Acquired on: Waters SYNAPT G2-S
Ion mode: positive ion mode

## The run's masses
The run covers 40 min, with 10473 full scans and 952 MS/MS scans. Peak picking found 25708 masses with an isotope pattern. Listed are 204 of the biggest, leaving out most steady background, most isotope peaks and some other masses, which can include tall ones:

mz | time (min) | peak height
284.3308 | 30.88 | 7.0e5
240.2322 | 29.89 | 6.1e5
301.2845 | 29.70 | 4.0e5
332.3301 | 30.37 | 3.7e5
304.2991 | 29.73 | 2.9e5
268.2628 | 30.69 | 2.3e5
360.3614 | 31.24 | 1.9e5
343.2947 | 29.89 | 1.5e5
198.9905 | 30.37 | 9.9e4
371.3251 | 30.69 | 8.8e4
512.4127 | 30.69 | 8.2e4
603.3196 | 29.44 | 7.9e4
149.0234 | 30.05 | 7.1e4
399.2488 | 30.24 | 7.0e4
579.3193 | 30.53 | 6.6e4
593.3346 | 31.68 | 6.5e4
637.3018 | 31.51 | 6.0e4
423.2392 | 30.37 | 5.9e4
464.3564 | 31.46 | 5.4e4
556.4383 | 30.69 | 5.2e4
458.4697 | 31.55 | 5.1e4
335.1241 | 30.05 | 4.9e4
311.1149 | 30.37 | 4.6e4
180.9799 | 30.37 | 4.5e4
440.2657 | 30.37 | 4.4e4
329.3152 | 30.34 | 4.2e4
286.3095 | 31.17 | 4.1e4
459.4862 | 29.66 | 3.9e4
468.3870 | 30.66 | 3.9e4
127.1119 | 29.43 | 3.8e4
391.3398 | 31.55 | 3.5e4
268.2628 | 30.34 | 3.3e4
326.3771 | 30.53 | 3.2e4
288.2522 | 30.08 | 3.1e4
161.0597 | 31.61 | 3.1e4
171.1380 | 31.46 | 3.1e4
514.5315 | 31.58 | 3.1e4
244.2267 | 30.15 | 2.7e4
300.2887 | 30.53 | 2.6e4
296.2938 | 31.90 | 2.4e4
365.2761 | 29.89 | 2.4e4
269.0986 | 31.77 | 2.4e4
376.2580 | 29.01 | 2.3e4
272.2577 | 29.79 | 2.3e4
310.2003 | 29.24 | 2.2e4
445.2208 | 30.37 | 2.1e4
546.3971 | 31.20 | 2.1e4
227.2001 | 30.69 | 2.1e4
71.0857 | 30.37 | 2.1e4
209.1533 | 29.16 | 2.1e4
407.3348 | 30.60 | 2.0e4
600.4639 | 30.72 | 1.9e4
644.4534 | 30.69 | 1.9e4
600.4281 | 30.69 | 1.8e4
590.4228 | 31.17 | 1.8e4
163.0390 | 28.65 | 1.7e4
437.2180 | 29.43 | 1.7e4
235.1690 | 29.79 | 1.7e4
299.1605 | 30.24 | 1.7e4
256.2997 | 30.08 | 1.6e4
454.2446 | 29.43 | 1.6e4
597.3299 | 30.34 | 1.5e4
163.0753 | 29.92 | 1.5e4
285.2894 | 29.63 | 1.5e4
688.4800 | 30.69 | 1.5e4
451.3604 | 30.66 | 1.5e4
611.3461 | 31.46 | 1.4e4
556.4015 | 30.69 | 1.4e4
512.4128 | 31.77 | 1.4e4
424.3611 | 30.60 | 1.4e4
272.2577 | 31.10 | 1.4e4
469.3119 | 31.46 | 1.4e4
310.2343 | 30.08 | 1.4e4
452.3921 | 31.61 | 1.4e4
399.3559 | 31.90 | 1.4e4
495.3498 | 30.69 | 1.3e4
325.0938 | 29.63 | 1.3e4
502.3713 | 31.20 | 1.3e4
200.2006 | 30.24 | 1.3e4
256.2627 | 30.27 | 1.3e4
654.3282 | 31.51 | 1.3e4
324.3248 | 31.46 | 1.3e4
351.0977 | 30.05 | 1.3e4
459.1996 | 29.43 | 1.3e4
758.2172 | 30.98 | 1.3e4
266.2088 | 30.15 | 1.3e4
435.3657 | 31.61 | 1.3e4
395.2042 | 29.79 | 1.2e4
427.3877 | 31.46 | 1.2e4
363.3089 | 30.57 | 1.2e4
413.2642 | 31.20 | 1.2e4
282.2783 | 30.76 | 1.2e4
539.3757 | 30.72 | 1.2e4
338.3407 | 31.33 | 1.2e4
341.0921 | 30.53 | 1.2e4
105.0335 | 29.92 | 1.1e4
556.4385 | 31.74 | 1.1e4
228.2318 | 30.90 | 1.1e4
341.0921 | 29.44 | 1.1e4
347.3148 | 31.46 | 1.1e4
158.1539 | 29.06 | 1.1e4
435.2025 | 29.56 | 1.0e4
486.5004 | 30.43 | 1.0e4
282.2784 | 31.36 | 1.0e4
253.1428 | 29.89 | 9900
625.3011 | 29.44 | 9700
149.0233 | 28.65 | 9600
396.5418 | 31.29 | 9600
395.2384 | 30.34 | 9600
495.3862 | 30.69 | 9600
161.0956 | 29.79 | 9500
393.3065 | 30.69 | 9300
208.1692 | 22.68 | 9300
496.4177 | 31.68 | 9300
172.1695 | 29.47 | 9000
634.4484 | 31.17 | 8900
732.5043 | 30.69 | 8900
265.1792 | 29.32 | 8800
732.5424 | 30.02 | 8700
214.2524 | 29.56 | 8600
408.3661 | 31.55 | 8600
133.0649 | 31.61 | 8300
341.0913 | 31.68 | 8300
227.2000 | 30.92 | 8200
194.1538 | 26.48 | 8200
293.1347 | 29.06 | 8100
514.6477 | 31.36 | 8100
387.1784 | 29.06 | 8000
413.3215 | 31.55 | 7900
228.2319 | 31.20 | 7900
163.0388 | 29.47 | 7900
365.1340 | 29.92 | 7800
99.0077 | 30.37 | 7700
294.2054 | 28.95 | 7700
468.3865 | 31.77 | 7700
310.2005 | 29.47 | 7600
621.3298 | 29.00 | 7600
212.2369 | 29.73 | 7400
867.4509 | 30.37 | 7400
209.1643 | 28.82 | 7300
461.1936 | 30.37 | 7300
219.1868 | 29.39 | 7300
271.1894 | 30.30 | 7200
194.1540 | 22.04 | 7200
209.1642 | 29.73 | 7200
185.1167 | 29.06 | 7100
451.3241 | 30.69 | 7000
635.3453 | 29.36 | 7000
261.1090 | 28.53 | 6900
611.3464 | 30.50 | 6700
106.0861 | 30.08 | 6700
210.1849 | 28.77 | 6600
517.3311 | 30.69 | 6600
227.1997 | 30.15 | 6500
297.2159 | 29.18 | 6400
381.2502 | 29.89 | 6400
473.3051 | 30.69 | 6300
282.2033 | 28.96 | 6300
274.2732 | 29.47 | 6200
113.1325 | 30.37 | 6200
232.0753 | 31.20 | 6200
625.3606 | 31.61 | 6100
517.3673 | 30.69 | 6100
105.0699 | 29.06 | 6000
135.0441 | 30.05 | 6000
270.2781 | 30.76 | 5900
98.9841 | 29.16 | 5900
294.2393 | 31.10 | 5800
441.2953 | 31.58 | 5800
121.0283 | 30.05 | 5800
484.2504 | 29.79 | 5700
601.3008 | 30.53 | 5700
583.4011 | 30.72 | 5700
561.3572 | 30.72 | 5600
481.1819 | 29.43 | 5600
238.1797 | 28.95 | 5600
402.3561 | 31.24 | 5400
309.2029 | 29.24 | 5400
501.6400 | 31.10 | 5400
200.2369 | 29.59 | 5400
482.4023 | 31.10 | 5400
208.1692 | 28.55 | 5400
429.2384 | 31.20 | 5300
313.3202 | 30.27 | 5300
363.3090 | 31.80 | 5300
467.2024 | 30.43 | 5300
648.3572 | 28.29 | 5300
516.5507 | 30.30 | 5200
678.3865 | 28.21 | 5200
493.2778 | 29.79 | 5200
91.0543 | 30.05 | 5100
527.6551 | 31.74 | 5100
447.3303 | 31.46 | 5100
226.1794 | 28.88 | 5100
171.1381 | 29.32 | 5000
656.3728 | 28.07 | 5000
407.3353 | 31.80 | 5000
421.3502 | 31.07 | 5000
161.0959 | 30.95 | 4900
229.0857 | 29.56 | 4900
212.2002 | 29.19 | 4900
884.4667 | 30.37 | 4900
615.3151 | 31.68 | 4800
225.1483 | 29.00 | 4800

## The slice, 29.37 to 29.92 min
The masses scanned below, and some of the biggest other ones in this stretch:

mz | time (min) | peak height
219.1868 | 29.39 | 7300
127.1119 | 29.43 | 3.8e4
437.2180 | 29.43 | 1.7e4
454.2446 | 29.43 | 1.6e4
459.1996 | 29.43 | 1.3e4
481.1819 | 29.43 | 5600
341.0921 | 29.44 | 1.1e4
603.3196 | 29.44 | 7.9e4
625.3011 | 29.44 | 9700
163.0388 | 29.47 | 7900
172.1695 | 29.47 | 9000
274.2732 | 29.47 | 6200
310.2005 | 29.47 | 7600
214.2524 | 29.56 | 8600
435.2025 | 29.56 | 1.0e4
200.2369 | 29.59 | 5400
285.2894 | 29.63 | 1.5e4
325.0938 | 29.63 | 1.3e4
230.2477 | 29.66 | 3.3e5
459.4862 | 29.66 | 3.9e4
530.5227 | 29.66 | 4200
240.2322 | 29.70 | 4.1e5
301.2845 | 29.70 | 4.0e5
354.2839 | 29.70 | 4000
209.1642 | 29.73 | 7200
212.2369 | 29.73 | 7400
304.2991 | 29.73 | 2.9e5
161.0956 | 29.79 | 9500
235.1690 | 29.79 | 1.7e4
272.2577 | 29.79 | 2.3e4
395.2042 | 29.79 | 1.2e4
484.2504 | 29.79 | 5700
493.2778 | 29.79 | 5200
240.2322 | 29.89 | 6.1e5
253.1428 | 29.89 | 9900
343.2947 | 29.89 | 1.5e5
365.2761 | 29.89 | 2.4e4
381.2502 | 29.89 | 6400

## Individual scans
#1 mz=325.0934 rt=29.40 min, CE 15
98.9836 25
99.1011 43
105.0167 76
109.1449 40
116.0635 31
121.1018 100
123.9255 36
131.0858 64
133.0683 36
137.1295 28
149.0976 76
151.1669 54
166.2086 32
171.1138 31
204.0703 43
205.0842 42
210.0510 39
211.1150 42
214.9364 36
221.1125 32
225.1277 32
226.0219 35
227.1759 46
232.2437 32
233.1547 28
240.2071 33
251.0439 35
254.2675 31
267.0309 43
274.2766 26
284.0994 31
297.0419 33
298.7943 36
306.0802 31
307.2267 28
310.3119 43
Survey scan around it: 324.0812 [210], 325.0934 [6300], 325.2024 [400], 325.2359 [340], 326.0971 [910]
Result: By mass alone: 121.1018 C9H13+, 105.0167 C3H5O4+.

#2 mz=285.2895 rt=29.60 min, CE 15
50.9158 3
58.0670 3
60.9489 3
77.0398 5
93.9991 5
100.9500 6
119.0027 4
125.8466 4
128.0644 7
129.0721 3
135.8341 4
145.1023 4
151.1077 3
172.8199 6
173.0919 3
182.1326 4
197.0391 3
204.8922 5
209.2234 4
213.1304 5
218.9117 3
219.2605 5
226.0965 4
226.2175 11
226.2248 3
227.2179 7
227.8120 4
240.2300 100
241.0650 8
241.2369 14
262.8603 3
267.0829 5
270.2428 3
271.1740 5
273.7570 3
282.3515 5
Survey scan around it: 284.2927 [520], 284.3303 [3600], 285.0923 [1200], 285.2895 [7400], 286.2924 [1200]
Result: Best ion formula, uncertain: C17H37N2O+.
Candidates for C17H36N2O [M+H]+, with the chance of each:
- N-[3-(Dimethylamino)propyl]dodecanamide, CCCCCCCCCCCC(=O)NCCCN(C)C 10%
- N-[2-(dimethylamino)ethyl]tridecanamide, CCCCCCCCCCCCC(=O)NCCN(C)C 7%
- something else 83%
Annotated peaks:
- 77.0398 C6H5+
- 226.2175 C14H28NO+ (loss of C3H9N)
- 240.2300 C15H30NO+ (loss of C2H7N)

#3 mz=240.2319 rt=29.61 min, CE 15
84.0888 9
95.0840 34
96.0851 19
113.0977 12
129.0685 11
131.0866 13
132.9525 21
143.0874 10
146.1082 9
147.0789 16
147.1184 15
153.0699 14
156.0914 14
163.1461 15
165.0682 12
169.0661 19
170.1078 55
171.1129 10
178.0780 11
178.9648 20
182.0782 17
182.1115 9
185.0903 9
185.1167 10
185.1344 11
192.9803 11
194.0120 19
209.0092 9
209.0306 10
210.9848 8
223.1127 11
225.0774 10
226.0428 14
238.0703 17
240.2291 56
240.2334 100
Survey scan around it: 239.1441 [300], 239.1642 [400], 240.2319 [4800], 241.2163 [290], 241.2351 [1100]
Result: Best ion formula, uncertain: C15H30NO+. A better scan would help confirm this. Some main peaks are unassigned, so the spectrum may be mixed.

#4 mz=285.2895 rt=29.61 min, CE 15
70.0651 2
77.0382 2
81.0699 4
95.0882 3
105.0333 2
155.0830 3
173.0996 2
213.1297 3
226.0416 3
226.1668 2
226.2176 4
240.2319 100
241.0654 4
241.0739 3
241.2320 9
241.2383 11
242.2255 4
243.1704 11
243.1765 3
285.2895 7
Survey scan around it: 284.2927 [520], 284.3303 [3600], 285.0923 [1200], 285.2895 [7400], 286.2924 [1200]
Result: Ion C17H37N2O+, likely [M+H]+ of C17H36N2O; structure open.
Annotated peaks:
- 226.2176 C14H28NO+ (loss of C3H9N)
- 240.2319 C15H30NO+ (loss of C2H7N)
- 285.2895 precursor

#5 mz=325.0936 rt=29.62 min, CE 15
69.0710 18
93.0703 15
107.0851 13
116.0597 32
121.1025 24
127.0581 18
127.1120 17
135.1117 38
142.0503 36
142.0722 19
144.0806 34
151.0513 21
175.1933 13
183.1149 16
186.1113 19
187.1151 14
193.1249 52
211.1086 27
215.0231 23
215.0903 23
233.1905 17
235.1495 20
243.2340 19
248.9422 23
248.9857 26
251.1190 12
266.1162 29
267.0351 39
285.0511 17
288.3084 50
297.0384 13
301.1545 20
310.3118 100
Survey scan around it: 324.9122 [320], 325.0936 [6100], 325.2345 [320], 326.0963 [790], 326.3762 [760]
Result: By mass alone: 121.1025 C9H13+, 93.0703 C7H9+, 69.0710 C5H9+.

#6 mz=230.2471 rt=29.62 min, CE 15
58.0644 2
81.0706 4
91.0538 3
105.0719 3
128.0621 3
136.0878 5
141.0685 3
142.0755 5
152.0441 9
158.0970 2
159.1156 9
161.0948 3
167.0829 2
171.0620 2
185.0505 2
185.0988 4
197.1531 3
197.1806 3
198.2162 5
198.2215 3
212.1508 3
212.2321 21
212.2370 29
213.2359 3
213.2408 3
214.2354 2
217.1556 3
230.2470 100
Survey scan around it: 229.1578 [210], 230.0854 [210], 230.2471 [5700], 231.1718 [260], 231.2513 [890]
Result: Best ion formula, uncertain: C14H32NO+.

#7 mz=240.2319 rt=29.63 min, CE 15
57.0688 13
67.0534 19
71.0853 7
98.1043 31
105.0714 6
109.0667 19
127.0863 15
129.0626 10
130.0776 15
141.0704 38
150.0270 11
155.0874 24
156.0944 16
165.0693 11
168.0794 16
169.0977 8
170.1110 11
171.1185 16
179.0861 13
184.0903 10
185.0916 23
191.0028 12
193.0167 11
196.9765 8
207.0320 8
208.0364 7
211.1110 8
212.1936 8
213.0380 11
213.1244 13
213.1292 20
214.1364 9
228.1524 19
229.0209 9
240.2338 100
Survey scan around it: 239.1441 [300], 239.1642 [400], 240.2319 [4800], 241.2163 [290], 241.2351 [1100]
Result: Best ion formula, uncertain: C15H30NO+. A better scan would help confirm this. Some main peaks are unassigned, so the spectrum may be mixed.

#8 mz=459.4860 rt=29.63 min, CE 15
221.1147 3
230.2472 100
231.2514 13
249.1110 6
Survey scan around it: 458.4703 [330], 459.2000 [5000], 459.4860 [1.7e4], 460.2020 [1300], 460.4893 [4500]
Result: Best ion formula, uncertain: C28H63N2O2+.
Annotated peaks:
- 230.2472 C14H32NO+

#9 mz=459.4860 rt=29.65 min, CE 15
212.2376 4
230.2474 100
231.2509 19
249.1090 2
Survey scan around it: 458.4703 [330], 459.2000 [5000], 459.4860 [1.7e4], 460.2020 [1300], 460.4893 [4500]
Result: Best ion formula, uncertain: C28H63N2O2+.
Annotated peaks:
- 230.2474 C14H32NO+

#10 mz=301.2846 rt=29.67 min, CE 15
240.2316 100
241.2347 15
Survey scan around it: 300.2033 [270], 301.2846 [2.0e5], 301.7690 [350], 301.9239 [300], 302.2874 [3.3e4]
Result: [M+H]+ of C17H36N2O2; probably lauramidopropyl dimethylamine oxide, CCCCCCCCCCCC(=O)NCCC[N+](C)(C)[O-] or a near isomer. Likely class: Fatty Acyls.
Annotated peaks:
- 240.2316 C15H30NO+ (loss of C2H7NO)

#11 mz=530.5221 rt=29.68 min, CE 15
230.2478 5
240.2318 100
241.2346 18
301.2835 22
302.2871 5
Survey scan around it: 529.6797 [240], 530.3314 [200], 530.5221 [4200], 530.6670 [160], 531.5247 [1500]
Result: Tentative formulas, best first: C36H68NO+ 0.16.

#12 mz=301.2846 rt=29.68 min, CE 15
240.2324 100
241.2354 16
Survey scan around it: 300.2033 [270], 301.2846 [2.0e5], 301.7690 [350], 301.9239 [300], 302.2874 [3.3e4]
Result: [M+H]+ of C17H36N2O2; probably lauramidopropyl dimethylamine oxide, CCCCCCCCCCCC(=O)NCCC[N+](C)(C)[O-] or a near isomer. Likely class: Fatty Acyls.
Annotated peaks:
- 240.2324 C15H30NO+ (loss of C2H7NO)

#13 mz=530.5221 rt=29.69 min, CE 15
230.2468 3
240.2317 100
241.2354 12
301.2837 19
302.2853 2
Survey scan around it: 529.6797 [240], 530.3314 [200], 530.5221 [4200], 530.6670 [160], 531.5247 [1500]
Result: Tentative formulas, best first: C36H68NO+ 0.15.

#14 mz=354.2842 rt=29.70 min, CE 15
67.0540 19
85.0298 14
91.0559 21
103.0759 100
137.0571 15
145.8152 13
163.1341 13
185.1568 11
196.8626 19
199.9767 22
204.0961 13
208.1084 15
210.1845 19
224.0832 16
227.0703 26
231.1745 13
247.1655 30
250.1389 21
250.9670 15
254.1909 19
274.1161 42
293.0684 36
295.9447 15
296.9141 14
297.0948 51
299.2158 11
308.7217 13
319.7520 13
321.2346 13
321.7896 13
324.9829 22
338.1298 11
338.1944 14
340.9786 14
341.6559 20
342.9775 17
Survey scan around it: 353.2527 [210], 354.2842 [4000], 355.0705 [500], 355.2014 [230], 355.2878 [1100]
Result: The ion is C17H40NO6+. A better scan would help confirm this. Some main peaks are unassigned, so the spectrum may be mixed.

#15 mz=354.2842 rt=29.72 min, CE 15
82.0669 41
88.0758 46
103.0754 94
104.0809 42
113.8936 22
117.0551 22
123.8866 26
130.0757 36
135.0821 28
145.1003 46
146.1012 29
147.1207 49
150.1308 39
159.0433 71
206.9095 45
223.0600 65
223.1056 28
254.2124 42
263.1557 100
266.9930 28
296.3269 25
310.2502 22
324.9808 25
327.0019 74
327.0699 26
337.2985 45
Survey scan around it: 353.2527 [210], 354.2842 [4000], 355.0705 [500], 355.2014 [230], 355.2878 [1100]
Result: The ion is C17H40NO6+. A better scan would help confirm this. Some main peaks are unassigned, so the spectrum may be mixed.

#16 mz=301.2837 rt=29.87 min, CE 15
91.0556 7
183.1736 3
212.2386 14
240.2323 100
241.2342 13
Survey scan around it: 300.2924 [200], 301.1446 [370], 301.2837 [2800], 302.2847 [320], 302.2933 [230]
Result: [M+H]+ of C17H36N2O2; probably lauramidopropyl dimethylamine oxide, CCCCCCCCCCCC(=O)NCCC[N+](C)(C)[O-] or a near isomer.
Annotated peaks:
- 91.0556 C7H7+
- 212.2386 C14H30N+ (loss of C3H7NO2)
- 240.2323 C15H30NO+ (loss of C2H7NO)

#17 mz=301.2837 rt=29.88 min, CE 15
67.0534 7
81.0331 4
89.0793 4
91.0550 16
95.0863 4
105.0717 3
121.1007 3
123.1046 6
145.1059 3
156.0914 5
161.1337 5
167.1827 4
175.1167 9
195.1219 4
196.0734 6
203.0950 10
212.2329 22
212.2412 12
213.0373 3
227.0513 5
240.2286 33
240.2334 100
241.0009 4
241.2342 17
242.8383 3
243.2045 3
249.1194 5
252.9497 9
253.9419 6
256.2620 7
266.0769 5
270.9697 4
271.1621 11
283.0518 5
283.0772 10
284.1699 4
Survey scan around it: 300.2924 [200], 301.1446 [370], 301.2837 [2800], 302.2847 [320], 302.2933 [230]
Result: Best ion formula, uncertain: C17H37N2O2+.
Candidates for C17H36N2O2 [M+H]+, with the chance of each:
- lauramidopropyl dimethylamine oxide, CCCCCCCCCCCC(=O)NCCC[N+](C)(C)[O-] 38%
- something else 62%
Annotated peaks:
- 67.0534 C5H7+
- 91.0550 C7H7+
- 240.2286 C15H30NO+ (loss of C2H7NO)
- 240.2334 C15H30NO+ (loss of C2H7NO)
- 256.2620 C16H34NO+ (loss of CH3NO)

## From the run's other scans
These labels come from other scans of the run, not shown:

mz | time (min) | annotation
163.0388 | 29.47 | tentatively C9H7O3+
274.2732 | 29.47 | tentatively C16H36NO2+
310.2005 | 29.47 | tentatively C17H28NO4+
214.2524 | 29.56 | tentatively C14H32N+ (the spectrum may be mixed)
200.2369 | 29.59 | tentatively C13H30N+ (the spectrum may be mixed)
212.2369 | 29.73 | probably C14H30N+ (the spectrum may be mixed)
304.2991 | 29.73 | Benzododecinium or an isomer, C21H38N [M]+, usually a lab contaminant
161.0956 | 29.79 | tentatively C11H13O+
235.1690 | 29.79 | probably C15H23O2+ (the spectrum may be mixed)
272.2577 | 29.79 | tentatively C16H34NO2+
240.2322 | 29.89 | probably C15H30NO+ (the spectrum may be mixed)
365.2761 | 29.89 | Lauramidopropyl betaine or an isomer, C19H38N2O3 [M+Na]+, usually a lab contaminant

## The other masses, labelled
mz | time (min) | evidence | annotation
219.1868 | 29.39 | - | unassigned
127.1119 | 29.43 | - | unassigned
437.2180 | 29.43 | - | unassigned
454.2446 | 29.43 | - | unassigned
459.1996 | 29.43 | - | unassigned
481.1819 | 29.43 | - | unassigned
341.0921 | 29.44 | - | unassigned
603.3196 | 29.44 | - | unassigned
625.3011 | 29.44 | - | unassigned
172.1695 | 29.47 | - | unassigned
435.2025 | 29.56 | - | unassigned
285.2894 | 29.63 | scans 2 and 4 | probably C17H36N2O [M+H]+
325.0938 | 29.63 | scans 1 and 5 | unassigned
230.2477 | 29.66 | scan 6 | tentatively C14H32NO+
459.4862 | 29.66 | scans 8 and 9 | tentatively C28H63N2O2+
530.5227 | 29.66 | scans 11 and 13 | unassigned
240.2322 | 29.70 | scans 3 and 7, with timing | C15H30NO+, probably an in-source fragment of the molecule that gives 301.2845 (likely lauramidopropyl dimethylamine oxide or an isomer), usually a lab contaminant
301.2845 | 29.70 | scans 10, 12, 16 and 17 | likely lauramidopropyl dimethylamine oxide or an isomer, C17H36N2O2 [M+H]+, usually a lab contaminant
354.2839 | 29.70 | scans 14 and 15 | probably C17H40NO6+ (the spectrum may be mixed)
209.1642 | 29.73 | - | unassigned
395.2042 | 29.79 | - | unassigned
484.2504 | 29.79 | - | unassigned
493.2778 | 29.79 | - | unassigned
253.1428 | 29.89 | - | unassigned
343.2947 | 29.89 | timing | probably [M+H]+ of the molecule that gives 365.2761 (Lauramidopropyl betaine or an isomer), usually a lab contaminant
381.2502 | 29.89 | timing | probably [M+K]+ of the molecule that gives 365.2761 (Lauramidopropyl betaine or an isomer), usually a lab contaminant

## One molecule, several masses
- At 29.70 min, 2 masses probably come from one molecule, likely lauramidopropyl dimethylamine oxide or an isomer (C17H36N2O2), usually a lab contaminant: 301.2845 [M+H]+ and 240.2322 fragment.
- At 29.89 min, 3 masses probably come from one molecule, Lauramidopropyl betaine or an isomer (C19H38N2O3), usually a lab contaminant: 365.2761 [M+Na]+, 343.2947 [M+H]+ and 381.2502 [M+K]+.